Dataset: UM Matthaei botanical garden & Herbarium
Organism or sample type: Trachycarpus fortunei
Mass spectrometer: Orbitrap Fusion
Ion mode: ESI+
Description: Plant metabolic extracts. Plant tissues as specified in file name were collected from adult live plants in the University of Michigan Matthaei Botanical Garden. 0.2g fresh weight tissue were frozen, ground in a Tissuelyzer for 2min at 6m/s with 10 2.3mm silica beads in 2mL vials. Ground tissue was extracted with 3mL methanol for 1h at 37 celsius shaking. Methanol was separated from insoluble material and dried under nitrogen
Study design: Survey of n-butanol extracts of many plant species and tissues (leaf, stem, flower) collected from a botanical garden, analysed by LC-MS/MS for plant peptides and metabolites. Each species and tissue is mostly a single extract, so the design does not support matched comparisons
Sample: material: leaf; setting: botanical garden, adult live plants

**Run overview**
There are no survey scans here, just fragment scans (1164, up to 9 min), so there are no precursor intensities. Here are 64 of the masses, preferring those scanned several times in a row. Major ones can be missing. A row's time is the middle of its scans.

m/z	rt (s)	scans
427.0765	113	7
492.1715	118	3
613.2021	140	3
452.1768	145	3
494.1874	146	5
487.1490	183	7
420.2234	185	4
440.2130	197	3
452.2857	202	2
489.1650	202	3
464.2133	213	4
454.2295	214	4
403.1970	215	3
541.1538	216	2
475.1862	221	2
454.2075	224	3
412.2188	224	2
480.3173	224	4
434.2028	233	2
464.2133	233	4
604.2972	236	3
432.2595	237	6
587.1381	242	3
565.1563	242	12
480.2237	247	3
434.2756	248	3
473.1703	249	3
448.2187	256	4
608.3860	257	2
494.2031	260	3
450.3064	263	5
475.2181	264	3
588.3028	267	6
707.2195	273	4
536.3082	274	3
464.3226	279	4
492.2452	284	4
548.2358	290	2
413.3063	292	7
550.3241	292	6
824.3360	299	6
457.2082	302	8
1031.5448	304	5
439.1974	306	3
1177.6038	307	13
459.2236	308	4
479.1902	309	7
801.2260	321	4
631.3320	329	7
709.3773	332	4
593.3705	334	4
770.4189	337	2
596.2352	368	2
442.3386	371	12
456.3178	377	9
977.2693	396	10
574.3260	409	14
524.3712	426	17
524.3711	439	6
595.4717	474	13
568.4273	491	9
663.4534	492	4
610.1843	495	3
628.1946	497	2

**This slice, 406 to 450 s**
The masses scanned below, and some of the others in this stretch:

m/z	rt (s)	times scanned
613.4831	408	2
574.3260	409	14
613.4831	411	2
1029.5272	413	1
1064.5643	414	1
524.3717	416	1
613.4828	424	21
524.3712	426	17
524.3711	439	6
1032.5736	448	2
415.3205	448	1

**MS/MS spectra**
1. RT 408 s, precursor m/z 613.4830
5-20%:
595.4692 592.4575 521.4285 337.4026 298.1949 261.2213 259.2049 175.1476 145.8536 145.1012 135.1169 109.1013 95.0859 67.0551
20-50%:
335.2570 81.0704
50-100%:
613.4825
C39H65O5+; most likely C39H64O5 as [M+H]+. No structure assigned. (p = 1.00).
Assigned peaks: 67.0551: C5H7+; 81.0704: C6H9+; 95.0859: C7H11+; 109.1013: C8H13+; 135.1169: C10H15+; 145.1012: C11H13+; 175.1476: C13H19+; 259.2049: C18H27O+; 261.2213: C18H29O+; 335.2570: C21H35O3+; 613.4825: precursor

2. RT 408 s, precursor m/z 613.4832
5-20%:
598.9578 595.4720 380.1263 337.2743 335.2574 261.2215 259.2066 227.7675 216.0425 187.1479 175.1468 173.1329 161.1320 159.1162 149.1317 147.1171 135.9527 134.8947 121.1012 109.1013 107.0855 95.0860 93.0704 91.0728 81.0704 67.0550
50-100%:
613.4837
Composition C39H65O5+; not identified further. (p = 0.98). Likely class: Glycerolipids.
Assigned peaks: 67.0550: C5H7+; 81.0704: C6H9+; 93.0704: C7H9+; 95.0860: C7H11+; 107.0855: C8H11+; 109.1013: C8H13+; 121.1012: C9H13+; 147.1171: C11H15+; 149.1317: C11H17+; 159.1162: C12H15+; 161.1320: C12H17+; 173.1329: C13H17+; 187.1479: C14H19+; 216.0425: C12H8O4+•; 259.2066: C18H27O+; 261.2215: C18H29O+; 335.2574: C21H35O3+; 337.2743: C21H37O3+; 595.4720: C39H63O4+ (loss of H2O); 613.4837: precursor

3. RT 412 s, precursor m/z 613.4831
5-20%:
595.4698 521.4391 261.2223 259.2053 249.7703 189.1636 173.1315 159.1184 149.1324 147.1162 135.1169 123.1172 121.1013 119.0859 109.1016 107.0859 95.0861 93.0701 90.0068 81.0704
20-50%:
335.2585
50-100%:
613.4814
Composition C39H65O5+; not identified further. (p = 1.00).
Assigned peaks: 81.0704: C6H9+; 93.0701: C7H9+; 95.0861: C7H11+; 107.0859: C8H11+; 109.1016: C8H13+; 119.0859: C9H11+; 121.1013: C9H13+; 123.1172: C9H15+; 135.1169: C10H15+; 147.1162: C11H15+; 149.1324: C11H17+; 189.1636: C14H21+; 259.2053: C18H27O+; 261.2223: C18H29O+; 335.2585: C21H35O3+; 595.4698: C39H63O4+ (loss of H2O); 613.4814: precursor

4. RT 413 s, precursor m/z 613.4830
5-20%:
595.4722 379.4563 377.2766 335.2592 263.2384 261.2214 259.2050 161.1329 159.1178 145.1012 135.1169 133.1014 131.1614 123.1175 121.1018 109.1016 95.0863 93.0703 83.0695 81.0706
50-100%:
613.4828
Composition C39H65O5+; not identified further. (p = 0.98).
Assigned peaks: 81.0706: C6H9+; 93.0703: C7H9+; 95.0863: C7H11+; 109.1016: C8H13+; 121.1018: C9H13+; 123.1175: C9H15+; 133.1014: C10H13+; 135.1169: C10H15+; 145.1012: C11H13+; 159.1178: C12H15+; 161.1329: C12H17+; 259.2050: C18H27O+; 261.2214: C18H29O+; 263.2384: C18H31O+; 335.2592: C21H35O3+; 595.4722: C39H63O4+ (loss of H2O); 613.4828: precursor

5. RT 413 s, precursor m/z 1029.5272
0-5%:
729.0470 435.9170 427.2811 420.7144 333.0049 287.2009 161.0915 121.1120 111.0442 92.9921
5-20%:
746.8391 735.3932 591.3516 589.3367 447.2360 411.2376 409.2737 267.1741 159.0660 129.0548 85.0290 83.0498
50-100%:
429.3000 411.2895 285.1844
Composition C51H81O21+; not identified further. (p = 0.99). Likely class: Steroids and steroid derivatives.
Assigned peaks: 83.0498: C5H7O+; 85.0290: C4H5O2+; 129.0548: C6H9O3+; 159.0660: C7H11O4+; 267.1741: C19H23O+; 285.1844: C19H25O2+; 409.2737: C27H37O3+; 411.2376: C22H35O7+; 411.2895: C27H39O3+; 429.3000: C27H41O4+; 589.3367: C33H49O9+; 591.3516: C33H51O9+; 735.3932: C39H59O13+

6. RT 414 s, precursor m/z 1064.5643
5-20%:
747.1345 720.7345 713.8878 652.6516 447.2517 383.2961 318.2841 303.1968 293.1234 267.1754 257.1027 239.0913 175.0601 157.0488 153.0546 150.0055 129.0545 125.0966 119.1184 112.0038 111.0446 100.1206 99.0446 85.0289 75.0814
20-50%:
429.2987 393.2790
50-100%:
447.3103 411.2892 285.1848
C51H86NO22+; most likely C51H82O22 as [M+NH4]+. No structure assigned. (p = 0.98).
Assigned peaks: 75.0814: C4H11O+; 85.0289: C4H5O2+; 99.0446: C5H7O2+; 111.0446: C6H7O2+; 125.0966: C8H13O+; 129.0545: C6H9O3+; 153.0546: C8H9O3+; 157.0488: C7H9O4+; 175.0601: C7H11O5+; 239.0913: C12H15O5+; 257.1027: C12H17O6+; 267.1754: C19H23O+; 285.1848: C19H25O2+; 293.1234: C12H21O8+; 303.1968: C19H27O3+; 383.2961: C26H39O2+; 393.2790: C27H37O2+; 411.2892: C27H39O3+; 429.2987: C27H41O4+; 447.2517: C29H35O4+; 447.3103: C27H43O5+

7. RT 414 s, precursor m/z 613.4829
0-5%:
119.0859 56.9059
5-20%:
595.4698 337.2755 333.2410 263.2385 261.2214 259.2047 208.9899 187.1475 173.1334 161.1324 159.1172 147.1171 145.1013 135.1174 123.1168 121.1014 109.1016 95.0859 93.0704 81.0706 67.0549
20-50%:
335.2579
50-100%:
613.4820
Composition C39H65O5+; not identified further. (p = 1.00).
Assigned peaks: 67.0549: C5H7+; 81.0706: C6H9+; 93.0704: C7H9+; 95.0859: C7H11+; 109.1016: C8H13+; 119.0859: C9H11+; 121.1014: C9H13+; 123.1168: C9H15+; 135.1174: C10H15+; 145.1013: C11H13+; 147.1171: C11H15+; 159.1172: C12H15+; 161.1324: C12H17+; 173.1334: C13H17+; 187.1475: C14H19+; 259.2047: C18H27O+; 261.2214: C18H29O+; 263.2385: C18H31O+; 335.2579: C21H35O3+; 337.2755: C21H37O3+; 595.4698: C39H63O4+ (loss of H2O); 613.4820: precursor

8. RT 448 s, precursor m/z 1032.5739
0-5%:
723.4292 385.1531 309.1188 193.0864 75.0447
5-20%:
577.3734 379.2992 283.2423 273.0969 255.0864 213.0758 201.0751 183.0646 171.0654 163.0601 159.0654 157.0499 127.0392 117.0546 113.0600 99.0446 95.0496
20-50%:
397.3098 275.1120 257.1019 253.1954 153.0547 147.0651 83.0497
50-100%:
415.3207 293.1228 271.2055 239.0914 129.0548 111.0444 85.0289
[M+NH4]+ of C51H82O20; a weak lead is CC1CCC2(OC1)OC1CC3C4CC=C5CC(OC6OC(CO)C(OC7OC(C)C(O)C(O)C7O)C(O)C6OC6OC(C)C(OC7OC(C)C(O)C(O)C7O)C(O)C6O)CCC5(C)C4CCC3(C)C1C2C or something close to it. (p = 0.51). Likely class: Steroids and steroid derivatives.
Assigned peaks: 75.0447: C3H7O2+; 83.0497: C5H7O+; 85.0289: C4H5O2+; 95.0496: C6H7O+; 99.0446: C5H7O2+; 111.0444: C6H7O2+; 113.0600: C6H9O2+; 117.0546: C5H9O3+; 127.0392: C6H7O3+; 129.0548: C6H9O3+; 147.0651: C6H11O4+; 153.0547: C8H9O3+; 157.0499: C7H9O4+; 159.0654: C7H11O4+; 163.0601: C6H11O5+; 171.0654: C8H11O4+; 183.0646: C9H11O4+; 201.0751: C9H13O5+; 213.0758: C10H13O5+; 239.0914: C12H15O5+; 253.1954: C19H25+; 255.0864: C12H15O6+; 257.1019: C12H17O6+; 271.2055: C19H27O+; 273.0969: C12H17O7+; 275.1120: C12H19O7+; 283.2423: C21H31+; 293.1228: C12H21O8+; 309.1188: C12H21O9+; 379.2992: C27H39O+; 397.3098: C27H41O2+; 415.3207: C27H43O3+; 577.3734: C33H53O8+; 723.4292: C39H63O12+

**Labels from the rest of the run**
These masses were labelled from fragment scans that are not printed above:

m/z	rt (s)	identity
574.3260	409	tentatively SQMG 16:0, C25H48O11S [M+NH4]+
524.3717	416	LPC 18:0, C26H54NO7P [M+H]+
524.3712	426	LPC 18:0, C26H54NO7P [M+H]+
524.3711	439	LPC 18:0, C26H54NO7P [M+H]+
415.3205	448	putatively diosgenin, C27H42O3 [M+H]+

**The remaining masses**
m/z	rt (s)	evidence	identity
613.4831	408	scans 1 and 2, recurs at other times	probably C39H64O5 [M+H]+ (perhaps background, or a peak's tail)
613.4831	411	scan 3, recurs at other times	C39H65O5+ (perhaps background, or a peak's tail)
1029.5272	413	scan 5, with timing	probably [M+H-H2O]+ of the molecule that gives 1064.5643 (C51H82O22)
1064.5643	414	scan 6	probably C51H82O22 [M+NH4]+
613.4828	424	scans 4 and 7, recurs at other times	C39H65O5+ (perhaps background, or a peak's tail)
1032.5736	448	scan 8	tentatively CC1CCC2(OC1)OC1CC3C4CC=C5CC(OC6OC(CO)C(OC7OC(C)C(O)C(O)C7O)C(O)C6OC6OC(C)C(OC7OC(C)C(O)C(O)C7O)C(O)C6O)CCC5(C)C4CCC3(C)C1C2C or an isomer, C51H82O20 [M+NH4]+

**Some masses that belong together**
- At 414 s, 2 masses probably come from one molecule, C51H82O22: 1064.5643 [M+NH4]+ and 1029.5272 [M+H-H2O]+.